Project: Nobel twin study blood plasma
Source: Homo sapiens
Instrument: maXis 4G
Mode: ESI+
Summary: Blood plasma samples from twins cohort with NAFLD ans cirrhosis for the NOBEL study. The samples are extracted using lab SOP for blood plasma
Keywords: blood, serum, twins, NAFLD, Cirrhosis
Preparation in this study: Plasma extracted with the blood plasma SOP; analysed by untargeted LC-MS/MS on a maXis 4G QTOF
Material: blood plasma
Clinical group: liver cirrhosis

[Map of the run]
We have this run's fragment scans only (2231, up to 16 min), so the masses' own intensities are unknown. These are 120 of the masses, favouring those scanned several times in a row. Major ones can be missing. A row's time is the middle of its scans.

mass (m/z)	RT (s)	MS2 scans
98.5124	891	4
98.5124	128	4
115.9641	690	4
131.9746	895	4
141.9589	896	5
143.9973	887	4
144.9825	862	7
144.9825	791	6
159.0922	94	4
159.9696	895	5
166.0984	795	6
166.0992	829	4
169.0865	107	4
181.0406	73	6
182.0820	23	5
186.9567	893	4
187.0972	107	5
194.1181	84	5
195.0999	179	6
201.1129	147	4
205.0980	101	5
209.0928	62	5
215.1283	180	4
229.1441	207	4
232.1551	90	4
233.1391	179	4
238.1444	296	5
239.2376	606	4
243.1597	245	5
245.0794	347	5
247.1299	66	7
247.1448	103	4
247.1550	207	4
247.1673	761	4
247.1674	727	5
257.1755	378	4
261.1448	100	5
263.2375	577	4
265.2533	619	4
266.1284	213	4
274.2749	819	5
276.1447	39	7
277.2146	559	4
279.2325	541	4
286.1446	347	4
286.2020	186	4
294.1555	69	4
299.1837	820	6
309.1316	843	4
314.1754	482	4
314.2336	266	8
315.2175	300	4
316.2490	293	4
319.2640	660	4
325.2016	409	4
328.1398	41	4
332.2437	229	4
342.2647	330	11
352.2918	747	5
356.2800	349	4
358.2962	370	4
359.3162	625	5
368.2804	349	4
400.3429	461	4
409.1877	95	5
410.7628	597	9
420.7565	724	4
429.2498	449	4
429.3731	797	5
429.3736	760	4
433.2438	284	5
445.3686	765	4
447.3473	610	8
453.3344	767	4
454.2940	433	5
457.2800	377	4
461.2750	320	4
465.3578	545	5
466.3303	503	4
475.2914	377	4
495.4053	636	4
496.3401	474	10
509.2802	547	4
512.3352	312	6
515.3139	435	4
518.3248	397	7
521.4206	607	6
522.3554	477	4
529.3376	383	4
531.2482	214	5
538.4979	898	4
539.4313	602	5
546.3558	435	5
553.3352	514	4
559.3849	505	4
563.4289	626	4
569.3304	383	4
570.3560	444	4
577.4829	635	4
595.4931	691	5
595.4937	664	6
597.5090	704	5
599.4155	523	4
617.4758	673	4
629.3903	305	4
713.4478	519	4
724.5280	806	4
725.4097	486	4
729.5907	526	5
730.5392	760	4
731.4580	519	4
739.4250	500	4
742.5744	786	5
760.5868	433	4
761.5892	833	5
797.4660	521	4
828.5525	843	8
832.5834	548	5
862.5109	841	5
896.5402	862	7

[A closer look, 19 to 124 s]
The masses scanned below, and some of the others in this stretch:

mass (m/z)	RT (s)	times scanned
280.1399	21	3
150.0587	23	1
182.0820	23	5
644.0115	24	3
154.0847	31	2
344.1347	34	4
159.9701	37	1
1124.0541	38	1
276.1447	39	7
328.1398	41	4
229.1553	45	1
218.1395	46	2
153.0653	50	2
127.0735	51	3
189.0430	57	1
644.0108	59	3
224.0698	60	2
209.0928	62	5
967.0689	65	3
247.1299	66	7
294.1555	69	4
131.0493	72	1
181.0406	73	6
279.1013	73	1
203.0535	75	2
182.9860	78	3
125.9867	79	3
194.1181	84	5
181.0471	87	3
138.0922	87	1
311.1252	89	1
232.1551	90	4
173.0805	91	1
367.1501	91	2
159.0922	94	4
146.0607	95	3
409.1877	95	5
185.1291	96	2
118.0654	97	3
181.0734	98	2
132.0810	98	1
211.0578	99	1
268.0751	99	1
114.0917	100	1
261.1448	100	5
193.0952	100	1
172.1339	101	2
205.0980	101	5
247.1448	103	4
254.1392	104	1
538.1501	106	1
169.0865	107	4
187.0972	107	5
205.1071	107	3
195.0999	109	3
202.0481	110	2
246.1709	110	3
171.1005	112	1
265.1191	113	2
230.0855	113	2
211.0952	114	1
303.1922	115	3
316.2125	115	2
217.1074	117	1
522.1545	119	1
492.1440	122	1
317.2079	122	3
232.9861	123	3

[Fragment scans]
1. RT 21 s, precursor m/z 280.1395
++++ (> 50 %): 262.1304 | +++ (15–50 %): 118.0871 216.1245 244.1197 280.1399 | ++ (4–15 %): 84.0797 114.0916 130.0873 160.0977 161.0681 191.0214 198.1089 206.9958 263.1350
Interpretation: C11H22NO7+; most likely C11H21NO7 as [M+H]+. No structure assigned. Estimated probability 0.95.
Possible structures for C11H21NO7 [M+H]+ (probability): N-(1-Deoxy-1-fructosyl)valine, CC(C)C(NCC1(O)OC(CO)C(O)C1O)C(=O)O, p=15%; CC(C)C(NCC(=O)C(O)C(O)C(O)CO)C(=O)O, p=8%; N-(1-deoxy-fructopyranos-1-yl)-valine betaine, CC(C)C(NCC1(O)OCC(O)C(O)C1O)C(=O)O, p=7%; other, p=70%
Peak formulas, by exact mass: 114.0916: C6H12NO+; 118.0871: C5H12NO2+; 130.0873: C6H12NO2+; 160.0977: C7H14NO3+; 216.1245: C10H18NO4+; 244.1197: C11H18NO5+; 262.1304: C11H20NO6+; 280.1399: C11H22NO7+ precursor

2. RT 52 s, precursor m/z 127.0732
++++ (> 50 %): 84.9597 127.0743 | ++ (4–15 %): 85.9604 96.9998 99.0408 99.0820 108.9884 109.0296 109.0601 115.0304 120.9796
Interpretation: Losses from the precursor: C2H4 to 99.0408. Formula: undetermined. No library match.

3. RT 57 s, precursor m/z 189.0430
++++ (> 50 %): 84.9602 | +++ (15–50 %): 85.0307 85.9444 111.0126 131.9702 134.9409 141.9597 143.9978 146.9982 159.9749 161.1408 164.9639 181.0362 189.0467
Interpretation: Formula: undetermined. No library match.

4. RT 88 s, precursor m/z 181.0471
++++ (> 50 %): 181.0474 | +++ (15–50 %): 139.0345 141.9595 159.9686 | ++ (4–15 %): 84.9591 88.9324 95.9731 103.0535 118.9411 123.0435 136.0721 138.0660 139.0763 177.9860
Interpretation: Formula: undetermined. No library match.

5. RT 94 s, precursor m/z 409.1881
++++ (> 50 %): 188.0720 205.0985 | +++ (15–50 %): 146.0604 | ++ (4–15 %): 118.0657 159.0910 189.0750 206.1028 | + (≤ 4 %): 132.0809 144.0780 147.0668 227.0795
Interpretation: Ion formula C22H25N4O4+; adduct and structure open. Estimated probability 0.99. Class: Indoles and derivatives.
Peak formulas, by exact mass: 118.0657: C8H8N+; 146.0604: C9H8NO+; 188.0720: C11H10NO2+; 205.0985: C11H13N2O2+

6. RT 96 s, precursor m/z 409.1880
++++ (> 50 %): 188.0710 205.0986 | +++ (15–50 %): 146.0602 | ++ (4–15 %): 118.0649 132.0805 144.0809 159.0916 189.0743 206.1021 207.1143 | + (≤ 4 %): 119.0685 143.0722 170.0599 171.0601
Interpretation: Ion formula C22H25N4O4+; adduct and structure open. Estimated probability 0.99.
Peak formulas, by exact mass: 118.0649: C8H8N+; 132.0805: C9H10N+; 144.0809: C10H10N+; 146.0602: C9H8NO+; 159.0916: C10H11N2+; 188.0710: C11H10NO2+; 205.0986: C11H13N2O2+; 207.1143: C11H15N2O2+

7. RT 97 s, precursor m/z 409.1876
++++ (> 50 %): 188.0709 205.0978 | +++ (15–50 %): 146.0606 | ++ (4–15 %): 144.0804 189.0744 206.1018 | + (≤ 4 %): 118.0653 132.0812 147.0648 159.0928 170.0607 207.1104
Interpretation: Ion formula C22H25N4O4+; adduct and structure open. Estimated probability 0.99.
Peak formulas, by exact mass: 144.0804: C10H10N+; 146.0606: C9H8NO+; 188.0709: C11H10NO2+; 205.0978: C11H13N2O2+

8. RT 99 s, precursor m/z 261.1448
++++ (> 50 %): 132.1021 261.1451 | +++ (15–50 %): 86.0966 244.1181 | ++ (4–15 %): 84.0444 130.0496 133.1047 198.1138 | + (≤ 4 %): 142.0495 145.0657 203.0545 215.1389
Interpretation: C11H20N2O5, seen as [M+H]+. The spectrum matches gamma-Glutamylleucine, CC(C)CC(N=C(O)CCC(N)C(=O)O)C(=O)O (MSI level 2). Regioisomers cannot be ruled out by MS2.
Peak formulas, by exact mass: 84.0444: C4H6NO+; 86.0966: C5H12N+; 130.0496: C5H8NO3+; 132.1021: C6H14NO2+; 142.0495: C6H8NO3+; 198.1138: C10H16NO3+; 244.1181: C11H18NO5+; 261.1451: C11H21N2O5+ precursor

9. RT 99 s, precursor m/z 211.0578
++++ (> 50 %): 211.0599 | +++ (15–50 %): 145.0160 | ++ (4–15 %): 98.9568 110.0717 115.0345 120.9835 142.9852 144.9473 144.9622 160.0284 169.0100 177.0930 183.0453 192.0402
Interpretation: Losses from the precursor: C3H6 to 169.0100. Formula: undetermined. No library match.

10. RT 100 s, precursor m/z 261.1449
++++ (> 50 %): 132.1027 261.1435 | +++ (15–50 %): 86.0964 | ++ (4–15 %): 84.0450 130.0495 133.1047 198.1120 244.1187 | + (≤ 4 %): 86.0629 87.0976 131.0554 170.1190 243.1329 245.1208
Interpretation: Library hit: gamma-Glutamylleucine; C11H20N2O5; [M+H]+; C(CC(C)C)(N=C(O)CCC(N)C(=O)O)C(=O)O. Regioisomers cannot be ruled out by MS2.
Peak formulas, by exact mass: 84.0450: C4H6NO+; 86.0964: C5H12N+; 130.0495: C5H8NO3+; 132.1027: C6H14NO2+; 170.1190: C9H16NO2+; 198.1120: C10H16NO3+; 244.1187: C11H18NO5+; 261.1435: C11H21N2O5+ precursor

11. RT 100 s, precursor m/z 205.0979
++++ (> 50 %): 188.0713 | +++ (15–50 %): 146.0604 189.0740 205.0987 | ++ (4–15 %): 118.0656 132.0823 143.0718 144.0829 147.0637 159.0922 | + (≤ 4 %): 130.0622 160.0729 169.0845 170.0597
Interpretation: Level 2: Tryptophan | C11H12N2O2 | [M+H]+ | NC(Cc1c[nH]c2ccccc12)C(=O)O The spectrum does not separate it from O=C(O)CNCc1c[nH]c2ccccc12.
Peak formulas, by exact mass: 118.0656: C8H8N+; 146.0604: C9H8NO+; 159.0922: C10H11N2+; 170.0597: C11H8NO+; 188.0713: C11H10NO2+; 205.0987: C11H13N2O2+ precursor

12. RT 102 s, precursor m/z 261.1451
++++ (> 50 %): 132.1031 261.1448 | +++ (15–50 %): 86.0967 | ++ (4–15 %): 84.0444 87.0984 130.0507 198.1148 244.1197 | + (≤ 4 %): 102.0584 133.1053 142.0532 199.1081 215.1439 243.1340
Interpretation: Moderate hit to gamma-Glutamylleucine, CC(C)CC(N=C(O)CCC(N)C(=O)O)C(=O)O; C11H20N2O5 as [M+H]+. The formula is firmer than the structure.
Peak formulas, by exact mass: 84.0444: C4H6NO+; 86.0967: C5H12N+; 130.0507: C5H8NO3+; 132.1031: C6H14NO2+; 243.1340: C11H19N2O4+; 244.1197: C11H18NO5+; 261.1448: C11H21N2O5+ precursor

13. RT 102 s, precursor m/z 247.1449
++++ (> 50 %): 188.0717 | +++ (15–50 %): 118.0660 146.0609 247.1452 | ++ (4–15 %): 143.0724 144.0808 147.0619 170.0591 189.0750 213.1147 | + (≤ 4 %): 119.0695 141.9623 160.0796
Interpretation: Ion formula C14H19N2O2+; adduct and structure open. Estimated probability 1.00.
Peak formulas, by exact mass: 118.0660: C8H8N+; 144.0808: C10H10N+; 146.0609: C9H8NO+; 188.0717: C11H10NO2+; 247.1452: C14H19N2O2+ precursor

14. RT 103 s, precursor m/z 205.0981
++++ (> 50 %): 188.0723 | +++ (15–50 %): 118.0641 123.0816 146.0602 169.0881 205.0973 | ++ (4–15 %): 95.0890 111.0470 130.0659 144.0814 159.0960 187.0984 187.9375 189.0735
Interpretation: C11H13N2O2+; most likely C11H12N2O2 as [M+H]+. No structure assigned. Estimated probability 0.96.
Possible structures for C11H12N2O2 [M+H]+ (probability): 2-(1H-indol-3-ylmethylamino)acetic acid, O=C(O)CNCc1c[nH]c2ccccc12, p=34%; Tryptophan, NC(Cc1c[nH]c2ccccc12)C(=O)O, p=13%; other, p=53%
Peak formulas, by exact mass: 123.0816: C8H11O+; 130.0659: C9H8N+; 144.0814: C10H10N+; 146.0602: C9H8NO+; 188.0723: C11H10NO2+; 205.0973: C11H13N2O2+ precursor

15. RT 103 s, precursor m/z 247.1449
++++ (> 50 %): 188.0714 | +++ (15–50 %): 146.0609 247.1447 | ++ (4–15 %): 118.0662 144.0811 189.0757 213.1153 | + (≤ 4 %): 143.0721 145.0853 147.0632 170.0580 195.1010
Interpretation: Ion formula C14H19N2O2+; adduct and structure open. Estimated probability 1.00. Class: Carboxylic acids and derivatives.
Peak formulas, by exact mass: 118.0662: C8H8N+; 144.0811: C10H10N+; 146.0609: C9H8NO+; 188.0714: C11H10NO2+; 247.1447: C14H19N2O2+ precursor

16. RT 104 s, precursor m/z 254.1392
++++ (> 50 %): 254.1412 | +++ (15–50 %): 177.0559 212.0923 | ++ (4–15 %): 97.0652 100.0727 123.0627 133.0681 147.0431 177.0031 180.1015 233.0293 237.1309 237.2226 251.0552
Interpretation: C13H20NO4+; most likely C13H19NO4 as [M+H]+. No structure assigned.

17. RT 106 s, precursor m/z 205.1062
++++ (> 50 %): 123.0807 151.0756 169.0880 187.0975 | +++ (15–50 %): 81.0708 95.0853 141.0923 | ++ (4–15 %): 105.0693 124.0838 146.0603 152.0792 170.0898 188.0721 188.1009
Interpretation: C9H17O5+; most likely C9H16O5 as [M+H]+. No structure assigned. Estimated probability 0.95.
Peak formulas, by exact mass: 81.0708: C6H9+; 95.0853: C7H11+; 105.0693: C8H9+; 123.0807: C8H11O+; 141.0923: C8H13O2+; 151.0756: C9H11O2+; 187.0975: C9H15O4+

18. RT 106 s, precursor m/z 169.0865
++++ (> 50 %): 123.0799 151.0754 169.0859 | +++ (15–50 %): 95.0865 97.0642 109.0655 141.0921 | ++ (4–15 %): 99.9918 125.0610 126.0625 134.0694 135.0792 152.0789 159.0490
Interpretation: Elutes with scan 17, and the two masses fit one molecule, C9H16O5, as [M+H]+ there and [M+H-2H2O]+ here. The ion is then C9H13O3+.
Peak formulas, by exact mass: 95.0865: C7H11+; 97.0642: C6H9O+; 109.0655: C7H9O+; 123.0799: C8H11O+; 125.0610: C7H9O2+; 141.0921: C8H13O2+; 151.0754: C9H11O2+; 169.0859: C9H13O3+ precursor

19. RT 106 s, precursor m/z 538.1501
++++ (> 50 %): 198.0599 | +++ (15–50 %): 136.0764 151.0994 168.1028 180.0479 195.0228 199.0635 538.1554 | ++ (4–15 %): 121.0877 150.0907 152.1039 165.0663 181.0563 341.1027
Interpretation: Tentative composition C23H28N3O10S+. Estimated probability 0.58.
Peak formulas, by exact mass: 136.0764: C8H10NO+; 151.0994: C9H13NO+•; 165.0663: C8H9N2O2+; 168.1028: C9H14NO2+; 180.0479: C9H10NOS+; 181.0563: C9H11NOS+•; 198.0599: C9H12NO2S+; 538.1554: C23H28N3O10S+ precursor

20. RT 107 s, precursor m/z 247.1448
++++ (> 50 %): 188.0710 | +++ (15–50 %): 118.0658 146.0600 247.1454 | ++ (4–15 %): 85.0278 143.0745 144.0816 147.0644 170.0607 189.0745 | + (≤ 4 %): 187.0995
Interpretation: Ion formula C14H19N2O2+; adduct and structure open. Estimated probability 1.00. Class: Carboxylic acids and derivatives.
Peak formulas, by exact mass: 85.0278: C4H5O2+; 118.0658: C8H8N+; 144.0816: C10H10N+; 146.0600: C9H8NO+; 170.0607: C11H8NO+; 188.0710: C11H10NO2+; 247.1454: C14H19N2O2+ precursor

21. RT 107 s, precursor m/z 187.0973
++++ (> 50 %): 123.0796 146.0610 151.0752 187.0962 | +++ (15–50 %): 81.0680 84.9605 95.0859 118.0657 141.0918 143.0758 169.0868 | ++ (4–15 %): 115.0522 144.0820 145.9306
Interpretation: Tentative composition C9H15O4+. Possibly formed in the source. Much of the strong signal is not assigned to this ion.

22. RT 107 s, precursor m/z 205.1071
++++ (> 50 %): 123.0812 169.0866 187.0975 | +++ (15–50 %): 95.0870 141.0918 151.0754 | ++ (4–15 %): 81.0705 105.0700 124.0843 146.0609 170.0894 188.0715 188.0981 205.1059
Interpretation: C9H17O5+; most likely C9H16O5 as [M+H]+. No structure assigned. Estimated probability 0.93.
Peak formulas, by exact mass: 81.0705: C6H9+; 105.0700: C8H9+; 123.0812: C8H11O+; 141.0918: C8H13O2+; 151.0754: C9H11O2+; 169.0866: C9H13O3+; 187.0975: C9H15O4+; 205.1059: C9H17O5+ precursor

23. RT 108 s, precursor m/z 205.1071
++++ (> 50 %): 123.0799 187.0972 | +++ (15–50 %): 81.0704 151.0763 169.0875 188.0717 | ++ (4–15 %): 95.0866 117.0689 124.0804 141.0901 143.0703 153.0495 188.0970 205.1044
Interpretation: C9H17O5+; most likely C9H16O5 as [M+H]+. No structure assigned. Estimated probability 0.93.
Peak formulas, by exact mass: 81.0704: C6H9+; 95.0866: C7H11+; 123.0799: C8H11O+; 143.0703: C7H11O3+; 151.0763: C9H11O2+; 187.0972: C9H15O4+

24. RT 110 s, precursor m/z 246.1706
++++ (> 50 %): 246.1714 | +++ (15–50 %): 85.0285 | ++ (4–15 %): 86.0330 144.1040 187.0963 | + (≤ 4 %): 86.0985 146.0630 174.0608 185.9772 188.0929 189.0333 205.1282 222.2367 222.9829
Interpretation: Ion formula C12H24NO4+; adduct and structure open. Estimated probability 0.99.
Peak formulas, by exact mass: 85.0285: C4H5O2+; 187.0963: C9H15O4+; 188.0929: C8H14NO4+; 246.1714: C12H24NO4+ precursor

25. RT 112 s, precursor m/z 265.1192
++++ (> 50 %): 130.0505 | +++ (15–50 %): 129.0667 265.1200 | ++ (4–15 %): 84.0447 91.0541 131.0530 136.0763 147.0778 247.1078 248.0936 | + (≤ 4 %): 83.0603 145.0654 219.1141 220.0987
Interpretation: C13H16N2O4, seen as [M+H]+. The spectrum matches Phenylacetylglutamine, N(=C(O)Cc1ccccc1)C(CCC(=N)O)C(=O)O (MSI level 2).
Peak formulas, by exact mass: 83.0603: C4H7N2+; 84.0447: C4H6NO+; 91.0541: C7H7+ benzyl/tropylium; 129.0667: C5H9N2O2+; 130.0505: C5H8NO3+ (piece *C(CCC(=N)O)C(=O)O); 136.0763: C8H10NO+ (piece *N=C(O)Cc1ccccc1); 147.0778: C5H11N2O3+; 219.1141: C12H15N2O2+; 220.0987: C12H14NO3+; 247.1078: C13H15N2O3+; 248.0936: C13H14NO4+; 265.1200: C13H17N2O4+ precursor

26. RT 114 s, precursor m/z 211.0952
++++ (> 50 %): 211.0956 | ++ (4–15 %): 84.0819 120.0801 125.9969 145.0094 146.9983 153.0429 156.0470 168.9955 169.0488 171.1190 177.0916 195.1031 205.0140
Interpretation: Losses from the precursor: C3H6 to 169.0488. Formula: undetermined. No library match.

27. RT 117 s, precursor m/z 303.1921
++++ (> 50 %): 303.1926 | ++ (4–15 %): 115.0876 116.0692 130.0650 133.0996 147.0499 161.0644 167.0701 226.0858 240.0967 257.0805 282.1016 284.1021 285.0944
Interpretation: Tentative composition C14H27N2O5+. This scan alone may not settle the call.

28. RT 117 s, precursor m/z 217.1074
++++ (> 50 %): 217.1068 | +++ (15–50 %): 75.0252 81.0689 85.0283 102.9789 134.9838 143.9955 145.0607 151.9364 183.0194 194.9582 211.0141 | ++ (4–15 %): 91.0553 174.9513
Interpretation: Tentative composition C10H17O5+. The call may need more than this one scan. Much of the strong signal is not assigned to this ion.

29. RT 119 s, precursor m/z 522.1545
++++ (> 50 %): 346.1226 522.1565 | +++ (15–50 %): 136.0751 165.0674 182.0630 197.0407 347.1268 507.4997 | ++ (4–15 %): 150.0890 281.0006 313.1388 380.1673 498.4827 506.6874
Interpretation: Losses from the precursor: C6H8O6 to 346.1226. Formula: undetermined. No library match.

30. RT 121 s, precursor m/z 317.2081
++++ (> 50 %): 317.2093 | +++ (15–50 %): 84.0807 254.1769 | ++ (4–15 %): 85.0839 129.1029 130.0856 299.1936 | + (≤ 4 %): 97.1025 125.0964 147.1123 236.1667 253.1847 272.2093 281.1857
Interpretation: C15H29N2O5+; most likely C15H28N2O5 as [M+H]+. No structure assigned. Estimated probability 0.95.
Peak formulas, by exact mass: 84.0807: C5H10N+; 125.0964: C8H13O+; 129.1029: C6H13N2O+; 147.1123: C6H15N2O2+; 254.1769: C14H24NO3+; 281.1857: C15H25N2O3+; 317.2093: C15H29N2O5+ precursor

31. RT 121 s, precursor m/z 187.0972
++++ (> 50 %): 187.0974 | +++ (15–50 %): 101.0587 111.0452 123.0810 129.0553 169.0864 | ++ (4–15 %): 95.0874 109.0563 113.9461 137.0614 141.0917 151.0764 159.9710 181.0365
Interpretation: Ion formula C9H15O4+; adduct and structure open. Estimated probability 0.96.
Peak formulas, by exact mass: 111.0452: C6H7O2+; 123.0810: C8H11O+; 129.0553: C6H9O3+; 141.0917: C8H13O2+; 151.0764: C9H11O2+; 169.0864: C9H13O3+; 187.0974: C9H15O4+ precursor

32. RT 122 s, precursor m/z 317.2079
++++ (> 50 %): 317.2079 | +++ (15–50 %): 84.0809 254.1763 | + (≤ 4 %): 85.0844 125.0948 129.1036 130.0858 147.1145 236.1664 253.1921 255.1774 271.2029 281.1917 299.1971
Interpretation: C15H29N2O5+; most likely C15H28N2O5 as [M+H]+. No structure assigned. Estimated probability 0.97.
Peak formulas, by exact mass: 84.0809: C5H10N+; 130.0858: C6H12NO2+; 236.1664: C14H22NO2+; 253.1921: C14H25N2O2+; 254.1763: C14H24NO3+; 299.1971: C15H27N2O4+; 317.2079: C15H29N2O5+ precursor

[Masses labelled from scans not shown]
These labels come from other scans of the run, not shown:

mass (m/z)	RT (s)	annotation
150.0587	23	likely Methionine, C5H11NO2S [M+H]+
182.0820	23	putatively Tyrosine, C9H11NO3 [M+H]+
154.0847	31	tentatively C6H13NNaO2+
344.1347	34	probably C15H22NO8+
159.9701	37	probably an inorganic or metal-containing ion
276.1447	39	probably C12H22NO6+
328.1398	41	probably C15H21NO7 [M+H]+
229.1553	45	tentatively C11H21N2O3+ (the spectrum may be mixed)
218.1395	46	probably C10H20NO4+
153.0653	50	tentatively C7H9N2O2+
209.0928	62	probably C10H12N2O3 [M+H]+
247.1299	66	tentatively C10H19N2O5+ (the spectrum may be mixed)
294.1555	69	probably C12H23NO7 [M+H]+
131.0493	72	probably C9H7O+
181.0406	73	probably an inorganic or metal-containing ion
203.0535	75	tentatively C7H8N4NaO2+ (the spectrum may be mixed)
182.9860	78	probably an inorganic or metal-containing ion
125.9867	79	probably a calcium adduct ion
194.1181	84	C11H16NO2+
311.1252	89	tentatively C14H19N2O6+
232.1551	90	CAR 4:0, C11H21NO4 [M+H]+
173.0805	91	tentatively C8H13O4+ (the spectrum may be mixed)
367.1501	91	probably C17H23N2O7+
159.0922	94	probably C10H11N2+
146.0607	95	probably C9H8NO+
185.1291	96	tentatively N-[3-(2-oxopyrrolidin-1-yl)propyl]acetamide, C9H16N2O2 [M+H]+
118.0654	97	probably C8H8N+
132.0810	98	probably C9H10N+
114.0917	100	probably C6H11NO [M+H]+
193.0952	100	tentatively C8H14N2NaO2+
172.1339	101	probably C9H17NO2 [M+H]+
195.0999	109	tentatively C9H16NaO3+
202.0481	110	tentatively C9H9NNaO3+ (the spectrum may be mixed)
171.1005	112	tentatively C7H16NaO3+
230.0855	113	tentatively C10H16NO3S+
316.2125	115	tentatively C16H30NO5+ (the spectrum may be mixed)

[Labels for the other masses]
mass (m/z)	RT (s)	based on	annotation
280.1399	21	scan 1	probably C11H21NO7 [M+H]+
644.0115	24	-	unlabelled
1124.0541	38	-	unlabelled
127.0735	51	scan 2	unlabelled
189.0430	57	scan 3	unlabelled
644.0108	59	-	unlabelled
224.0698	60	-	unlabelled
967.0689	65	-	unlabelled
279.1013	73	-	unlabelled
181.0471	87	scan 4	unlabelled
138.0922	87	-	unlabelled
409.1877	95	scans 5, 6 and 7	C22H25N4O4+
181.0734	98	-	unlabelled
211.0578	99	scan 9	unlabelled
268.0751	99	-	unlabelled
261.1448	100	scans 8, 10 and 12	putatively gamma-Glutamylleucine or an isomer, C11H20N2O5 [M+H]+
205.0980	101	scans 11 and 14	putatively Tryptophan or an isomer, C11H12N2O2 [M+H]+
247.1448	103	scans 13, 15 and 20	C14H19N2O2+
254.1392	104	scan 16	probably C13H19NO4 [M+H]+
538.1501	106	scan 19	tentatively C23H28N3O10S+
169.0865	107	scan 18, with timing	probably [M+H-2H2O]+ of the molecule that gives 205.1071 (C9H16O5)
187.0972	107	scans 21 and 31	tentatively C9H15O4+ (the spectrum may be mixed)
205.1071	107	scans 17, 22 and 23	probably C9H16O5 [M+H]+
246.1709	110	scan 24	C12H24NO4+
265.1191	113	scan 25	putatively Phenylacetylglutamine, C13H16N2O4 [M+H]+
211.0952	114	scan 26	unlabelled
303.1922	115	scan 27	tentatively C14H27N2O5+
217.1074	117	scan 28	tentatively C10H17O5+ (the spectrum may be mixed)
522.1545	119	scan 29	unlabelled
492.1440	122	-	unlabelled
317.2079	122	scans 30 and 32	probably C15H28N2O5 [M+H]+
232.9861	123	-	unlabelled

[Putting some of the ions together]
- At 107 s, 2 masses probably come from one molecule, C9H16O5: 205.1071 [M+H]+ and 169.0865 [M+H-2H2O]+.